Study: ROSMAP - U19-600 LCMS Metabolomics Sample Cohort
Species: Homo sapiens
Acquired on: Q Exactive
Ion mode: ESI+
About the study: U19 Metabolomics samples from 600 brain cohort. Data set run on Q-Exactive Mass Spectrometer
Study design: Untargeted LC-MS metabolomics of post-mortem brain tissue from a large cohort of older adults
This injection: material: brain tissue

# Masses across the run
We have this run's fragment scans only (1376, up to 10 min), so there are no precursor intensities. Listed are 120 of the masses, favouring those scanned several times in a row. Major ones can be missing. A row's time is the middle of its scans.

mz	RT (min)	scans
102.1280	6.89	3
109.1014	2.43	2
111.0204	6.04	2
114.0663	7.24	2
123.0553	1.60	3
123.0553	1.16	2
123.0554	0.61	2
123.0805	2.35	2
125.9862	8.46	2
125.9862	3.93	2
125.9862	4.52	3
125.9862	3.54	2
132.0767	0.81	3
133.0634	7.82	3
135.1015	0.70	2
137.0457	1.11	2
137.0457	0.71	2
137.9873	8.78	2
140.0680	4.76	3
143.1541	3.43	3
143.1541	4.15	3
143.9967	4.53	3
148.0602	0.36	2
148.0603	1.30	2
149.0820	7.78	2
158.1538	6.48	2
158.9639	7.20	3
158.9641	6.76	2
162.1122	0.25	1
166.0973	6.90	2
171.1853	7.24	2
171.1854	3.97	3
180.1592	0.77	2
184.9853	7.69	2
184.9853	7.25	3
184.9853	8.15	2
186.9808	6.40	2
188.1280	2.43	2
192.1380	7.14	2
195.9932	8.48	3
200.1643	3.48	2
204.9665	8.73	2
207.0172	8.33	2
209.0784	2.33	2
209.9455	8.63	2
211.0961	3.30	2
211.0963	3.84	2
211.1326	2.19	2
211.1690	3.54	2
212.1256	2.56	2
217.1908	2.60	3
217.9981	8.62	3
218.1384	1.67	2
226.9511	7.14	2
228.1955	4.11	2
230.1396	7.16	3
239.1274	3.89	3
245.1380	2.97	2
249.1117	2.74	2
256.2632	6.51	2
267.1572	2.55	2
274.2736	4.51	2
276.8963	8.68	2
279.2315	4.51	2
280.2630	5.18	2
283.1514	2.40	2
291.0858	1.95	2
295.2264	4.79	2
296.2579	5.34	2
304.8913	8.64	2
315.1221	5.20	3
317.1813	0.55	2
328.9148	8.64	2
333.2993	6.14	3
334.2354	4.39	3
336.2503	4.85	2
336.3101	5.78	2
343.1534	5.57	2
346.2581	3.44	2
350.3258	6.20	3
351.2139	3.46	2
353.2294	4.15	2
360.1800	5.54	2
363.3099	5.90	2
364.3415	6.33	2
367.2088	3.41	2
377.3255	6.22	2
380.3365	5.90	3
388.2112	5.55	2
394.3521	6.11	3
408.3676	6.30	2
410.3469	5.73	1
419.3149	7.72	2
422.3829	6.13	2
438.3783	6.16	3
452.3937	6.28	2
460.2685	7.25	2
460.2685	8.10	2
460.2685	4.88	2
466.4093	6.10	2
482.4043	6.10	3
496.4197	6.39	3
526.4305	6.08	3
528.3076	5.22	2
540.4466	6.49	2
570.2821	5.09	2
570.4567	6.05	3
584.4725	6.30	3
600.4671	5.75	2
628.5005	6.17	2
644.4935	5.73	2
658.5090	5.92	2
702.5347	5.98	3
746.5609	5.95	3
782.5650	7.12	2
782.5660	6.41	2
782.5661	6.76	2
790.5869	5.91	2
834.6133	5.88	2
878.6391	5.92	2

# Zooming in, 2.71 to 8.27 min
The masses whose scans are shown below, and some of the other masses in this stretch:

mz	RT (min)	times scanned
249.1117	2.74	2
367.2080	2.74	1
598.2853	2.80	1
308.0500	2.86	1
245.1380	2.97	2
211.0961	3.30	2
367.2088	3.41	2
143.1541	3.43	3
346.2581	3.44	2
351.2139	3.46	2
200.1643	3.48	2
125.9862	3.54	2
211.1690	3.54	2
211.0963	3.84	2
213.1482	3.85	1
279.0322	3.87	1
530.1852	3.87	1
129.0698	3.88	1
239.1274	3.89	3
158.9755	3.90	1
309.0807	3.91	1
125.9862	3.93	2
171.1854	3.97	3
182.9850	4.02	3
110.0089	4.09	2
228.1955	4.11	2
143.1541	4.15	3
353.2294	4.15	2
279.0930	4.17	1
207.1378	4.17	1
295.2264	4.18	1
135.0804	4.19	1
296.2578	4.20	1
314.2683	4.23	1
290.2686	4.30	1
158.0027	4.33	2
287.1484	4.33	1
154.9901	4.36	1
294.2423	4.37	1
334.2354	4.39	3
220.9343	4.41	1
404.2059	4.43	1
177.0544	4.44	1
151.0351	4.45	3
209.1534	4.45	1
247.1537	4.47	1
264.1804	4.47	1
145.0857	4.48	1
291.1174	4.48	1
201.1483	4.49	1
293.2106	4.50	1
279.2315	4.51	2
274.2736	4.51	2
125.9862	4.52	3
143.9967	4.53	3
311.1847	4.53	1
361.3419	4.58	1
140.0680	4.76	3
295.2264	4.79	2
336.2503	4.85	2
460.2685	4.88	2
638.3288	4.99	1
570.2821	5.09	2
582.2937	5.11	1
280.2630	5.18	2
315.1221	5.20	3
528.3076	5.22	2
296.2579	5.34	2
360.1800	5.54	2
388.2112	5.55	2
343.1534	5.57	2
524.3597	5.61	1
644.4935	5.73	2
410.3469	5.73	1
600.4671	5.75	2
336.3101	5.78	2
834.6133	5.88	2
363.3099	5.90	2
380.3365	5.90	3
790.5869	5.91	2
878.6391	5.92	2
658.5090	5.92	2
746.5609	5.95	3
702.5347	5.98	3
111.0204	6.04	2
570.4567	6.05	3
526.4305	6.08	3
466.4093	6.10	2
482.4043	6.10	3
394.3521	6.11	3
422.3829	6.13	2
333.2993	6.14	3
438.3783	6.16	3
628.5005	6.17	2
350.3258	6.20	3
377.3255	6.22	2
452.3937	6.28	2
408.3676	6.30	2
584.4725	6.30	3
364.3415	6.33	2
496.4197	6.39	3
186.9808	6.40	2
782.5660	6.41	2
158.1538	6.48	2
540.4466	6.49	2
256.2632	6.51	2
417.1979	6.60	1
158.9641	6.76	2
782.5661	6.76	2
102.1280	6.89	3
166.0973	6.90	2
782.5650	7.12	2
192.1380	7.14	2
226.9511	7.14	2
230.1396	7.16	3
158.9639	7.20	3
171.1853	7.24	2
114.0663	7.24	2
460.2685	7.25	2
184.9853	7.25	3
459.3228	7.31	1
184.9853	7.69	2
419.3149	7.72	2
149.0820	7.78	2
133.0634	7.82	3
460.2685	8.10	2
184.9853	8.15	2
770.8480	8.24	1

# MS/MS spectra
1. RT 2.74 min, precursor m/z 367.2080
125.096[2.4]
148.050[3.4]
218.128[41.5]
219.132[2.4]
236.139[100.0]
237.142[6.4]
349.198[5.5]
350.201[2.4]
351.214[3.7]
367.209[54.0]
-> Unassigned.

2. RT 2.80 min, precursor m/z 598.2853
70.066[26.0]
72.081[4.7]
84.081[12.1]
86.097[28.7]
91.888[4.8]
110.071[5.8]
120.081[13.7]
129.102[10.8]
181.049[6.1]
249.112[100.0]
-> Ion formula probably C28H41N5NaO8+. This ion alone may not settle the call.
Annotated peaks: 129.102: C6H13N2O+; 120.081: C8H10N+; 110.071: C5H8N3+; 86.097: C5H12N+; 84.081: C5H10N+; 72.081: C4H10N+; 70.066: C4H8N+

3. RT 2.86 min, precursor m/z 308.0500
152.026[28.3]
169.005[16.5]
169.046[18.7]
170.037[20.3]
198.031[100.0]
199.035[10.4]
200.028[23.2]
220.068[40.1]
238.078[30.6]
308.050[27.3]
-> Tentatively Clopidogrel carboxylic acid, O=C(O)C(c1ccccc1Cl)N1CCc2sccc2C1 (C15H14ClNO2S, [M+H]+). Likely class: Carboxylic acids and derivatives.
Chance of each structure for C15H14ClNO2S [M+H]+: Clopidogrel carboxylic acid, O=C(O)C(c1ccccc1Cl)N1CCc2sccc2C1 0.51; O=C(O)C(c1ccc(Cl)cc1)N1CCc2sccc2C1 (in silico) 0.03; none of these 0.46
Annotated peaks: 308.050: precursor; 200.028: C12H8OS+•; 198.031: C9H9ClNO2+ loss of C6H6S; 170.037: C8H9ClNO+ loss of C7H6OS; 169.005: C8H6ClO2+ loss of C7H9NS; 152.026: C8H7ClN+ loss of C7H8O2S

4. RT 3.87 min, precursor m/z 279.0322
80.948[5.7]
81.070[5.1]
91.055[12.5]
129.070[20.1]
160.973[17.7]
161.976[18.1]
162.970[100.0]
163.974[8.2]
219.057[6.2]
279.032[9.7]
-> Small ions: 129.070 C10H9+, 91.055 C7H7+. Tentative formulas, best first: C13H11O5S+ 0.38.

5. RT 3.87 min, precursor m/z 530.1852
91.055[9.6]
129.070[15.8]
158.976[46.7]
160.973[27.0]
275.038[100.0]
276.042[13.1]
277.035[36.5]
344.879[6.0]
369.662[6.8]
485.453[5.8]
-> Small ions: 129.070 C10H9+, 91.055 C7H7+.

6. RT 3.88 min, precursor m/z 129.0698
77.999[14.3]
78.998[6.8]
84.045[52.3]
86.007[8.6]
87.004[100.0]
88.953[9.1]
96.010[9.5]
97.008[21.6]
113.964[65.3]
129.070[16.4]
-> Ion formula probably C10H9+. This spectrum alone may not be enough to confirm it. Some main peaks are unassigned, so the spectrum may be mixed.

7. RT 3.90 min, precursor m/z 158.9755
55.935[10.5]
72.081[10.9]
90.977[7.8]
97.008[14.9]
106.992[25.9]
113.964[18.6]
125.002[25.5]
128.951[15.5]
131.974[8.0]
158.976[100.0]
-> Not annotated.

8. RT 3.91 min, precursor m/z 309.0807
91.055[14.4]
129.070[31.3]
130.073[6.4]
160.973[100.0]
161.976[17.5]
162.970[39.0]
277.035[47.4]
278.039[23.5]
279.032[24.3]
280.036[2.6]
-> Small ions: 129.070 C10H9+, 91.055 C7H7+.

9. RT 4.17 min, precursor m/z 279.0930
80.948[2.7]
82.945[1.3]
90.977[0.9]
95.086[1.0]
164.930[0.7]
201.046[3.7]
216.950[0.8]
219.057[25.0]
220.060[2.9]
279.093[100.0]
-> Ion formula probably C18H16OP+.

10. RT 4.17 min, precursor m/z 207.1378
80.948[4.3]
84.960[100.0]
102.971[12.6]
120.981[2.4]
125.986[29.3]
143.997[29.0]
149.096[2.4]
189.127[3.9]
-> Ion formula probably C13H19O2+. This scan alone may not settle the call. Some main peaks are unassigned, so the spectrum may be mixed.

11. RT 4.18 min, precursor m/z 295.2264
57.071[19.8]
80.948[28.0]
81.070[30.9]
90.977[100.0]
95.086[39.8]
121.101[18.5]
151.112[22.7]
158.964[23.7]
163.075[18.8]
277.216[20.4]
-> C18H31O3+; most likely C18H30O3 as [M+H]+. No structure assigned.
Annotated peaks: 277.216: C18H29O2+ loss of H2O; 151.112: C10H15O+ loss of C8H16O2; 121.101: C9H13+ loss of C9H18O3; 95.086: C7H11+; 81.070: C6H9+; 57.071: C4H9+

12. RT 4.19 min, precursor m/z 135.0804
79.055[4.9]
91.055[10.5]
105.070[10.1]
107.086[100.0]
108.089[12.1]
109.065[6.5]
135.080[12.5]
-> C9H11O+; most likely C9H10O as [M+H]+. No structure assigned. Likely class: Benzene and substituted derivatives.
Chance of each structure for C9H10O [M+H]+: 3,4-Dimethylbenzaldehyde, Cc1ccc(C=O)cc1C 0.15; 2,4-Dimethylbenzaldehyde, Cc1ccc(C=O)c(C)c1 0.07; 3,5-Dimethylbenzaldehyde, Cc1cc(C)cc(C=O)c1 0.04; none of these 0.74
Annotated peaks: 135.080: precursor; 109.065: C7H9O+ loss of C2H2; 107.086: C8H11+ loss of CO; 105.070: C8H9+ loss of CH2O; 91.055: C7H7+ loss of C2H4O; 79.055: C6H7+ loss of C3H4O

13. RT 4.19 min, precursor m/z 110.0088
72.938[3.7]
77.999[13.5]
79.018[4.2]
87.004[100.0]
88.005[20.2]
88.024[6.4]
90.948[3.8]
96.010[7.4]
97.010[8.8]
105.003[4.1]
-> Probably not a sample metabolite as such: magnesium adduct ion, MgC3H4NO2+.

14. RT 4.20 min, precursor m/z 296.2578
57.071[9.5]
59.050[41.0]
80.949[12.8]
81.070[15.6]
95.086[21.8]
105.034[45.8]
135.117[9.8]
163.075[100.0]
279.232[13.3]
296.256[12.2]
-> C18H34NO2+; most likely C18H30O2 as [M+NH4]+. No structure assigned. This scan alone may not settle the call.
Annotated peaks: 296.256: precursor; 279.232: C18H31O2+ loss of NH3; 135.117: C10H15+ loss of C8H19NO2; 105.034: C7H5O+; 95.086: C7H11+; 81.070: C6H9+; 59.050: C3H7O+; 57.071: C4H9+

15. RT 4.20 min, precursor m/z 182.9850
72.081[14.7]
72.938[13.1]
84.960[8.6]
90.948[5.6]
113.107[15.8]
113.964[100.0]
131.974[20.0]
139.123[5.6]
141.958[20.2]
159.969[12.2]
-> Reads as inorganic or metal-containing ion.

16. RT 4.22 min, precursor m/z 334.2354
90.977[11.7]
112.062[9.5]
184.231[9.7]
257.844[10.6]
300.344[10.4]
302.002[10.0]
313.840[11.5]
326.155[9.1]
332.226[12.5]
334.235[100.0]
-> Ion formula probably C18H33NNaO3+. This scan alone may not settle the call.

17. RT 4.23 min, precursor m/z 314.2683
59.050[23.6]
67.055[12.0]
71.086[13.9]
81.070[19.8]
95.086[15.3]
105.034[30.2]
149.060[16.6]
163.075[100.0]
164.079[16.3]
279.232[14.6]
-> The ion is C18H36NO3+.
Annotated peaks: 279.232: C18H31O2+ loss of H2O + NH3; 105.034: C7H5O+; 95.086: C7H11+; 81.070: C6H9+; 71.086: C5H11+; 67.055: C5H7+; 59.050: C3H7O+

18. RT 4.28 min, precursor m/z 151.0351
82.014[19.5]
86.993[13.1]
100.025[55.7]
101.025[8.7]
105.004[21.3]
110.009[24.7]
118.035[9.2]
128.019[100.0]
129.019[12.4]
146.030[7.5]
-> Probably not a sample metabolite as such: magnesium adduct ion, MgC5H7N2O2+.

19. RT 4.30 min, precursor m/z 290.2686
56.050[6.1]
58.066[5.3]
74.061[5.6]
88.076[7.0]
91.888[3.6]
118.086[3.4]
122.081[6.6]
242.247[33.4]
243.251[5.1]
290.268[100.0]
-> Tentatively N,N-bis(2-hydroxyethyl)dodecan-1-amine oxide, CCCCCCCCCCCC[N+]([O-])(CCO)CCO or a related isomer (C16H35NO3, [M+H]+). Likely class: Organonitrogen compounds.
Annotated peaks: 290.268: precursor; 242.247: C15H32NO+ loss of CH4O2; 122.081: C4H12NO3+ loss of C12H24; 118.086: C5H12NO2+ loss of C11H24O; 88.076: C4H10NO+; 74.061: C3H8NO+; 58.066: C3H8N+; 56.050: C3H6N+

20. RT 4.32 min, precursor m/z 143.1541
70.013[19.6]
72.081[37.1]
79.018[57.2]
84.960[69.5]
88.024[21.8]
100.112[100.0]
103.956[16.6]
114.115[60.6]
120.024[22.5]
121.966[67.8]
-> C8H19N2+; most likely C8H18N2 as [M+H]+. No structure assigned. Some main peaks are unassigned, so the spectrum may be mixed.

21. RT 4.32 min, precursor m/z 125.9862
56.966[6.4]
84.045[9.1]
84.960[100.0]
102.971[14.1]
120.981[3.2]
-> Probably not a sample metabolite as such: calcium adduct ion, CaC3H4NO2+.

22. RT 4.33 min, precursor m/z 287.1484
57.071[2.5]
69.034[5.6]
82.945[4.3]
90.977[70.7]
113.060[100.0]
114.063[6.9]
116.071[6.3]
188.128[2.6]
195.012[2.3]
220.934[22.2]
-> [M+H]+ of C14H22O6, probably C=C(C)C(=O)OCCOCCOCCOC(=O)C(=C)C.
Chance of each structure for C14H22O6 [M+H]+: C=C(C)C(=O)OCCOCCOCCOC(=O)C(=C)C 0.72; none of these 0.28
Annotated peaks: 113.060: C6H9O2+ from *CCOC(=O)C(=C)C; 69.034: C4H5O+ from *C(=O)C(=C)C

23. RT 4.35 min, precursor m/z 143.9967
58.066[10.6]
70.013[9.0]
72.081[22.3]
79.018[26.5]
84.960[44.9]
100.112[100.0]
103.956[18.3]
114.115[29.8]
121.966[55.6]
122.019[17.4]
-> Small ions: 79.018 C5H3O+.

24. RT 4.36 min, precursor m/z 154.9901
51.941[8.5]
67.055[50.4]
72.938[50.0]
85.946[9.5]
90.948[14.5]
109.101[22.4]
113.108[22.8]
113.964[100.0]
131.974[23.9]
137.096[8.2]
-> Probably not a sample metabolite as such: iron adduct ion, FeC4H7N2O+.

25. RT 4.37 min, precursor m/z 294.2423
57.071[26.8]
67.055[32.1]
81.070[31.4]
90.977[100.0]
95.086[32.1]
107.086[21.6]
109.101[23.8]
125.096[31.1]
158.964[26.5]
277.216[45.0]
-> Ion formula probably C18H32NO2+.
Annotated peaks: 277.216: C18H29O2+ loss of NH3; 125.096: C8H13O+ loss of C10H19NO; 109.101: C8H13+ loss of C10H19NO2; 107.086: C8H11+ loss of C10H21NO2; 95.086: C7H11+ loss of C11H21NO2; 81.070: C6H9+; 67.055: C5H7+; 57.071: C4H9+

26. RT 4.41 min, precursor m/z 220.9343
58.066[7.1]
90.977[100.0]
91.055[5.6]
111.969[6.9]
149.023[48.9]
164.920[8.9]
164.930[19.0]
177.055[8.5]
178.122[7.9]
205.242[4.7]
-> Reads as inorganic or metal-containing ion. This scan alone may not settle the call.

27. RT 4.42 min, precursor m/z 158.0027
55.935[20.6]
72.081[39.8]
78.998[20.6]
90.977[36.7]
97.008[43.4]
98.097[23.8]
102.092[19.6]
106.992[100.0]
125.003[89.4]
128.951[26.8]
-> No confident match or formula.

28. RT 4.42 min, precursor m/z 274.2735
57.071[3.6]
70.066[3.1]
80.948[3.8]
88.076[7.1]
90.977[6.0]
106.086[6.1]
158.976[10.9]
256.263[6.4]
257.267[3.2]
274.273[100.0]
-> The ion is C16H36NO2+.

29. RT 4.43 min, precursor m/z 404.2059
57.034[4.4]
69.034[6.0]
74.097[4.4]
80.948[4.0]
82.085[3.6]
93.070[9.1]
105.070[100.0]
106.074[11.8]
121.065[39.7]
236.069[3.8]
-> Tentatively Cc1ccc(C2OC3COC(c4ccc(C)cc4)OC3C(C(O)CO)O2)cc1 (C22H26O6, [M+NH4]+).
Chance of each structure for C22H26O6 [M+NH4]+: Cc1ccc(C2OC3COC(c4ccc(C)cc4)OC3C(C(O)CO)O2)cc1 0.62; none of these 0.38
Annotated peaks: 121.065: C8H9O+; 105.070: C8H9+; 93.070: C7H9+; 69.034: C4H5O+; 57.034: C3H5O+

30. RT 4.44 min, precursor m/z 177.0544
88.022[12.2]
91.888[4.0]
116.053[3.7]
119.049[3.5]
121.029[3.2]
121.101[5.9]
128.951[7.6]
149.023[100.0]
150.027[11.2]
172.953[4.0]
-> Tentatively Monoethyl phthalate, CCOC(=O)c1ccccc1C(=O)O (C10H10O4, [M+H-H2O]+). This scan alone may not settle the call.
Chance of each structure for C10H10O4 [M+H-H2O]+: Monoethyl phthalate, CCOC(=O)c1ccccc1C(=O)O 0.52; none of these 0.48
Annotated peaks: 149.023: C8H5O3+ loss of C2H4

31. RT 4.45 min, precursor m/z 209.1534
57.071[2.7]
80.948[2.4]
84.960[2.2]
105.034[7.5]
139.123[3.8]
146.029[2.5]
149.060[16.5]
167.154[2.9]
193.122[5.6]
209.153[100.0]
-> Ion formula probably C13H21O2+.

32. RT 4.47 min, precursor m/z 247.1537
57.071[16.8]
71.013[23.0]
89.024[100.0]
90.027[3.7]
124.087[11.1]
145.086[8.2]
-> Tentatively dibutyl (s)-malate, CCCCOC(=O)CC(O)C(=O)OCCCC (C12H22O5, [M+H]+). Likely class: Hydroxy acids and derivatives.
Chance of each structure for C12H22O5 [M+H]+: dibutyl (s)-malate, CCCCOC(=O)CC(O)C(=O)OCCCC 0.67; none of these 0.33
Annotated peaks: 145.086: C7H13O3+ loss of C5H10O2; 89.024: C3H5O3+ loss of C9H18O2; 71.013: C3H3O2+ loss of C9H20O3; 57.071: C4H9+ loss of C8H14O5

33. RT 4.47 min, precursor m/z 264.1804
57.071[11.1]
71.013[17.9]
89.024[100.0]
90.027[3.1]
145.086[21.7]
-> Appears at about the same time as scan 32, and together they fit one molecule, C12H22O5, as [M+H]+ there and [M+NH4]+ here. [M+NH4]+ of C12H22O5, probably dibutyl (s)-malate, CCCCOC(=O)CC(O)C(=O)OCCCC.
Chance of each structure for C12H22O5 [M+NH4]+: dibutyl (s)-malate, CCCCOC(=O)CC(O)C(=O)OCCCC 0.73; none of these 0.27
Annotated peaks: 145.086: C7H13O3+ loss of C5H13NO2; 89.024: C3H5O3+ loss of C9H21NO2; 71.013: C3H3O2+; 57.071: C4H9+ from *CCCC

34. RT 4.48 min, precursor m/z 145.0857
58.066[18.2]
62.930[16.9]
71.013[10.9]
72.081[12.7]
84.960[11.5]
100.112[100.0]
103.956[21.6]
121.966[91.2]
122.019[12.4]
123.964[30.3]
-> Ion formula probably C7H13O3+. This spectrum alone may not be enough to confirm it. Some main peaks are unassigned, so the spectrum may be mixed.

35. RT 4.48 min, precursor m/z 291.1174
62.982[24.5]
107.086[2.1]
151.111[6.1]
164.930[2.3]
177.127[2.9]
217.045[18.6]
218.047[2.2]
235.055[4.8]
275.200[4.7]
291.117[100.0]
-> Appears at about the same time as scan 33, and the two masses fit one molecule, C12H22O5, as [M+NH4]+ there and [M+2Na-H]+ here. Without that clue: Mass differences fit C4H8 to 235.055. Small ions: 107.086 C8H11+.

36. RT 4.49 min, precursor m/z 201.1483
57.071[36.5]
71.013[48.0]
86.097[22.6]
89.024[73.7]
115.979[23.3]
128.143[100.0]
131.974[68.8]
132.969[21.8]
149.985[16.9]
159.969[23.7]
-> Small ions: 128.143 C8H18N+, 89.024 C3H5O3+.

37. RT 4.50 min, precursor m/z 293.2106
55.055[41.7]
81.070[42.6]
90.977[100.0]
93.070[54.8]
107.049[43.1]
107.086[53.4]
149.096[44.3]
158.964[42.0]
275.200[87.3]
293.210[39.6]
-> The ion is C18H29O3+.
Annotated peaks: 293.210: precursor; 275.200: C18H27O2+ loss of H2O; 149.096: C10H13O+ loss of C8H16O2; 107.086: C8H11+ loss of C10H18O3; 107.049: C7H7O+ loss of C11H22O2; 93.070: C7H9+; 81.070: C6H9+; 55.055: C4H7+

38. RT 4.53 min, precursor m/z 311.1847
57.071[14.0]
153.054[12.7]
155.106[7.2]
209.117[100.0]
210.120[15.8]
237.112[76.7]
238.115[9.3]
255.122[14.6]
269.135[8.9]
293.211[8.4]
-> C17H27O5+; most likely C17H26O5 as [M+H]+. No structure assigned.
Annotated peaks: 255.122: C13H19O5+ loss of C4H8; 237.112: C13H17O4+ loss of C4H10O; 209.117: C12H17O3+ loss of C5H10O2; 155.106: C9H15O2+ loss of C8H12O3; 153.054: C8H9O3+ loss of C9H18O2; 57.071: C4H9+

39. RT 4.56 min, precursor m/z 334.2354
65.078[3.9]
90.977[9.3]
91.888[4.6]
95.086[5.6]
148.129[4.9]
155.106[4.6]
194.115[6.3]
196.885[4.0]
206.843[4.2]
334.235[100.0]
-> Ion formula probably C18H33NNaO3+. This scan alone may not settle the call.

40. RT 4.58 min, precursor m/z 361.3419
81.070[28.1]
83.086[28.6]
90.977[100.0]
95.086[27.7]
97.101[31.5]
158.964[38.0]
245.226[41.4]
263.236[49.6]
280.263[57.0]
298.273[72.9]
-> Small ions: 97.101 C7H13+, 95.086 C7H11+, 83.086 C6H11+, 81.070 C6H9+.

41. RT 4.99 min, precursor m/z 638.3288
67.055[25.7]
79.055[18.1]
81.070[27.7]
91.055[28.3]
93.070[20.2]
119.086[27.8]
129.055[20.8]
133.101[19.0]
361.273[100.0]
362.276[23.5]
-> Probably LPI 20:4, C29H49O12P, as [M+NH4]+.
Annotated peaks: 361.273: C23H37O3+; 133.101: C10H13+; 129.055: C6H9O3+; 119.086: C9H11+; 93.070: C7H9+; 91.055: C7H7+; 81.070: C6H9+; 79.055: C6H7+; 67.055: C5H7+

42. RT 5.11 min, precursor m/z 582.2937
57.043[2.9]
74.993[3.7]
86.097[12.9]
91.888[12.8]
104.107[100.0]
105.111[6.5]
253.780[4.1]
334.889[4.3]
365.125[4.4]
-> Small ions: 104.107 C5H14NO+, 86.097 C5H12N+. Commonly read as 104.107 (choline), though other structures fit.

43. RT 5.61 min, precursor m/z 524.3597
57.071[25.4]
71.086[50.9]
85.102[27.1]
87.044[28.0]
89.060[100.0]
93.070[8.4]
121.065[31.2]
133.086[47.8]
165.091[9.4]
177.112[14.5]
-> Small ions: 133.086 C6H13O3+, 121.065 C8H9O+, 93.070 C7H9+, 89.060 C4H9O2+, 87.044 C4H7O2+, 85.102 C6H13+. Commonly read as 133.086 (polyethylene glycol unit), 89.060 (polyethylene glycol unit), though other structures fit.

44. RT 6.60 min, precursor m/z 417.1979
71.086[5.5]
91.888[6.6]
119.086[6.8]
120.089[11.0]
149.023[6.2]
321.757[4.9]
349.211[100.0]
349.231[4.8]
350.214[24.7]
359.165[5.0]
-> Small ions: 149.023 C8H5O3+, 119.086 C9H11+.

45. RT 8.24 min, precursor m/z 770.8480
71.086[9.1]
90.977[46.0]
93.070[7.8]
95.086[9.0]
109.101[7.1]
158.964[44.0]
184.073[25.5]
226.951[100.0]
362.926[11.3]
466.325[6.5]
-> Small ions: 109.101 C8H13+, 95.086 C7H11+, 93.070 C7H9+.

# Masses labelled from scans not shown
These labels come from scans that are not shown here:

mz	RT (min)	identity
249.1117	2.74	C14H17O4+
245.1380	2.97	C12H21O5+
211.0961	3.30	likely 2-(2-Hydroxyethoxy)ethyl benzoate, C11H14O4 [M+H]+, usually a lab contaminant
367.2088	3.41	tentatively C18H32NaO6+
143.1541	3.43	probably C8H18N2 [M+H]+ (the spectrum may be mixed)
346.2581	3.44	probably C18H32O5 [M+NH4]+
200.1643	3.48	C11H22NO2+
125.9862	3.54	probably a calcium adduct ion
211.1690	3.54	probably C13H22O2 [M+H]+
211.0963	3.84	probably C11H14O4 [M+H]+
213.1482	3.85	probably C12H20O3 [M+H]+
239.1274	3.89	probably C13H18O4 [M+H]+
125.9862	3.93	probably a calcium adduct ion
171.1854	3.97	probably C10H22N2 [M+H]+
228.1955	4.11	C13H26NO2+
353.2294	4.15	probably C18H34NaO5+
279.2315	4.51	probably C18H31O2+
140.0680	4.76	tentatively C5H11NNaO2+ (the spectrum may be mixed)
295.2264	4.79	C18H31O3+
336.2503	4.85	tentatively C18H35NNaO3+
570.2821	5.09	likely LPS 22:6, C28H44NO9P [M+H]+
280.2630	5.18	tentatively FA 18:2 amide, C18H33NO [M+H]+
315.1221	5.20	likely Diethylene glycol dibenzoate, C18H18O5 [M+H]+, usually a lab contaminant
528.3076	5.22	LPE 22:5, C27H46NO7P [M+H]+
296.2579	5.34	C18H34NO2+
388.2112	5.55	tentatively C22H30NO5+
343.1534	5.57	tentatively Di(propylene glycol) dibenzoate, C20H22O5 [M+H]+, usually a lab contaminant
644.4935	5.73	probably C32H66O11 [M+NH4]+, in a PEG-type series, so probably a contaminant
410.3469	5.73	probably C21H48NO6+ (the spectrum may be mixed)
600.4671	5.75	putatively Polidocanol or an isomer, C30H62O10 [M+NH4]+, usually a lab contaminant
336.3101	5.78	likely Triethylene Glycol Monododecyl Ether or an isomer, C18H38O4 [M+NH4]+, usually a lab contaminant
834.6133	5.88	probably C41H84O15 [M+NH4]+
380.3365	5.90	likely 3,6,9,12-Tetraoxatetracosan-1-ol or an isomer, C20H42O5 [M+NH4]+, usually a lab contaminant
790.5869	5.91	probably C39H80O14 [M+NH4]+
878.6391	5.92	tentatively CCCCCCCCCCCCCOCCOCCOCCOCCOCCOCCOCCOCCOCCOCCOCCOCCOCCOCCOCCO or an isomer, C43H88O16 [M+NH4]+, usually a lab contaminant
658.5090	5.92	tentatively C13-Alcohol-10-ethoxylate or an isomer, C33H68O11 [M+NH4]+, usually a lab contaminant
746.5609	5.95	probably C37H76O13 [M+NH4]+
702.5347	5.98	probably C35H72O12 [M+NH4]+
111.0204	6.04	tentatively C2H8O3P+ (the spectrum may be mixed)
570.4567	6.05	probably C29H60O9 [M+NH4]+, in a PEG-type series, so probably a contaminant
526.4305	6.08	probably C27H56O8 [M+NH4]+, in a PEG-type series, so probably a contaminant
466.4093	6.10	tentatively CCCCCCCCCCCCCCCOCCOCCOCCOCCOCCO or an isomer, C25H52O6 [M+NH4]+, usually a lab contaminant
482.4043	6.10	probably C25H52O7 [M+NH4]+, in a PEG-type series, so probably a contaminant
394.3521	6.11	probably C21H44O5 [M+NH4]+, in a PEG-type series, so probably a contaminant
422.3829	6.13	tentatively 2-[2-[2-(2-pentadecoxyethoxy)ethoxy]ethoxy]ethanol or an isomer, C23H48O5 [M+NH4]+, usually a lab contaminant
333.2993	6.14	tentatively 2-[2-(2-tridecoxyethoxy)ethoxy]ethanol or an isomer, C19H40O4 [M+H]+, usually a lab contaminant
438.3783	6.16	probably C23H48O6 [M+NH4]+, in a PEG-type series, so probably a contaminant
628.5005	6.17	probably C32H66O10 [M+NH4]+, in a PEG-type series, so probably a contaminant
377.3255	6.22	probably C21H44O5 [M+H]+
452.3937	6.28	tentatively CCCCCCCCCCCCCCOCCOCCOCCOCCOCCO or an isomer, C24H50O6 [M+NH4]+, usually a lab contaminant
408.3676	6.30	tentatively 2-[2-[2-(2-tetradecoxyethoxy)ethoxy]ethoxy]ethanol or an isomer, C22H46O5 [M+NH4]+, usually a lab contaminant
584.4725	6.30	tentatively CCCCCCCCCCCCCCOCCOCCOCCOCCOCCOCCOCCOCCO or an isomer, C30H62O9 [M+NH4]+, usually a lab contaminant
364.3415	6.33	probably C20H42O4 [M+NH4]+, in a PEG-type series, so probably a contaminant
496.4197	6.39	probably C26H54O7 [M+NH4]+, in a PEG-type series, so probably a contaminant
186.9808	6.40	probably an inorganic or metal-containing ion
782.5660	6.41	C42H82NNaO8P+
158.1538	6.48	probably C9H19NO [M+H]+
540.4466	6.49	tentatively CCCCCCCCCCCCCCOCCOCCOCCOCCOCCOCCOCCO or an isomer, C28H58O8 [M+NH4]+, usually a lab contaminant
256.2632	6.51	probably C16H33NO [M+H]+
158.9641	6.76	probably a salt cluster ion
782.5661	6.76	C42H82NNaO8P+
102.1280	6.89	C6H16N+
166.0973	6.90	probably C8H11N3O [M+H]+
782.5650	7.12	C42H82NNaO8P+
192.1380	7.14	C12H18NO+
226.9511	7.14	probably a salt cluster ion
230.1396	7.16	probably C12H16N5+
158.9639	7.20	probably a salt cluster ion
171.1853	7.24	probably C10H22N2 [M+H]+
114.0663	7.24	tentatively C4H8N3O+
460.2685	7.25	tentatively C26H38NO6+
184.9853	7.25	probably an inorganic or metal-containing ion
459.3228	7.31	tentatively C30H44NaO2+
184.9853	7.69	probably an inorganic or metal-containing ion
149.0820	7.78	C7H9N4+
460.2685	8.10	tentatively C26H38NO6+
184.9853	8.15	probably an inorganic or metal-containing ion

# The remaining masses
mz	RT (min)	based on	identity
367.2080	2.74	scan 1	unknown
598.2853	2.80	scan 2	tentatively C28H41N5NaO8+
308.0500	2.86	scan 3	tentatively Clopidogrel carboxylic acid, C15H14ClNO2S [M+H]+
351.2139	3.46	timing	probably [M+Na]+ of the molecule that gives 346.2581 (C18H32O5)
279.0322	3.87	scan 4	unknown
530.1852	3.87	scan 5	unknown
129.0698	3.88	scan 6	tentatively C10H9+ (the spectrum may be mixed)
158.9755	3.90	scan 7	unknown
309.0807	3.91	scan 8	unknown
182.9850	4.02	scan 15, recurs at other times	probably an inorganic or metal-containing ion (perhaps background, or a peak's tail)
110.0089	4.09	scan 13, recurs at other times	probably a magnesium adduct ion (perhaps background, or a peak's tail)
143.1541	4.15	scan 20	probably C8H18N2 [M+H]+ (the spectrum may be mixed)
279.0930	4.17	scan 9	tentatively C18H16OP+
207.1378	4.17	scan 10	tentatively C13H19O2+ (the spectrum may be mixed)
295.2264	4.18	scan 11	probably C18H30O3 [M+H]+
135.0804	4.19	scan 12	probably C9H10O [M+H]+
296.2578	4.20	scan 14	probably C18H30O2 [M+NH4]+
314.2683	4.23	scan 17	C18H36NO3+
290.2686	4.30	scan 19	tentatively N,N-bis(2-hydroxyethyl)dodecan-1-amine oxide or an isomer, C16H35NO3 [M+H]+, usually a lab contaminant
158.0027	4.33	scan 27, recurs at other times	unknown (perhaps background, or a peak's tail)
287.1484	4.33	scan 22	likely C=C(C)C(=O)OCCOCCOCCOC(=O)C(=C)C, C14H22O6 [M+H]+, usually a lab contaminant
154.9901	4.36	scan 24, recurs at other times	probably an iron adduct ion (perhaps background, or a peak's tail)
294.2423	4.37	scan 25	tentatively C18H32NO2+
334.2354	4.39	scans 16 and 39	tentatively C18H33NNaO3+
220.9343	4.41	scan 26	probably an inorganic or metal-containing ion
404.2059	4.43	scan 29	tentatively Cc1ccc(C2OC3COC(c4ccc(C)cc4)OC3C(C(O)CO)O2)cc1, C22H26O6 [M+NH4]+
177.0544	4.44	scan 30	tentatively Monoethyl phthalate, C10H10O4 [M+H-H2O]+, usually a lab contaminant
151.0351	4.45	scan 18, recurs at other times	probably a magnesium adduct ion (perhaps background, or a peak's tail)
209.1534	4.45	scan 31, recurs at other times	tentatively C13H21O2+ (perhaps background, or a peak's tail)
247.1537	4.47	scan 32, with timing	probably [M+H]+ of the molecule that gives 264.1804 (likely dibutyl (s)-malate), usually a lab contaminant
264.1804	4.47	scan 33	likely dibutyl (s)-malate, C12H22O5 [M+NH4]+, usually a lab contaminant
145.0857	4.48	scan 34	tentatively C7H13O3+ (the spectrum may be mixed)
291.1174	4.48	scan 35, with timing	probably [M+2Na-H]+ of the molecule that gives 264.1804 (likely dibutyl (s)-malate), usually a lab contaminant
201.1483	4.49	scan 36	unknown
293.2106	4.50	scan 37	C18H29O3+
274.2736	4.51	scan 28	probably C16H36NO2+
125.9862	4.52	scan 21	probably a calcium adduct ion
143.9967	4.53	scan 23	unknown
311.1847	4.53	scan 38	probably C17H26O5 [M+H]+
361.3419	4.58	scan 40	unknown
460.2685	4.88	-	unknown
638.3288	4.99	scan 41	likely LPI 20:4, C29H49O12P [M+NH4]+
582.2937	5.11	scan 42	unknown
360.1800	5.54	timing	probably [M+NH4]+ of the molecule that gives 343.1534 (tentatively Di(propylene glycol) dibenzoate), usually a lab contaminant
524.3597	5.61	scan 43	unknown
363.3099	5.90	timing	probably [M+H]+ of the molecule that gives 380.3365 (likely 3,6,9,12-Tetraoxatetracosan-1-ol or an isomer), usually a lab contaminant
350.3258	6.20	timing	probably [M+NH4]+ of the molecule that gives 333.2993 (tentatively 2-[2-(2-tridecoxyethoxy)ethoxy]ethanol or an isomer), usually a lab contaminant
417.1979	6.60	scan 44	unknown
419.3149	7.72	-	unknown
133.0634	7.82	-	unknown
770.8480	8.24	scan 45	unknown

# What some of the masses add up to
- At 3.44 min, 2 masses probably come from one molecule, C18H32O5: 346.2581 [M+NH4]+ and 351.2139 [M+Na]+.
- At 4.47 min, 3 masses probably come from one molecule, likely dibutyl (s)-malate (C12H22O5), usually a lab contaminant: 264.1804 [M+NH4]+, 247.1537 [M+H]+ and 291.1174 [M+2Na-H]+.
- At 5.57 min, 2 masses probably come from one molecule, tentatively Di(propylene glycol) dibenzoate (C20H22O5), usually a lab contaminant: 343.1534 [M+H]+ and 360.1800 [M+NH4]+.
- At 5.90 min, 2 masses probably come from one molecule, likely 3,6,9,12-Tetraoxatetracosan-1-ol or an isomer (C20H42O5), usually a lab contaminant: 380.3365 [M+NH4]+ and 363.3099 [M+H]+.
- At 6.14 min, 2 masses probably come from one molecule, tentatively 2-[2-(2-tridecoxyethoxy)ethoxy]ethanol or an isomer (C19H40O4), usually a lab contaminant: 333.2993 [M+H]+ and 350.3258 [M+NH4]+.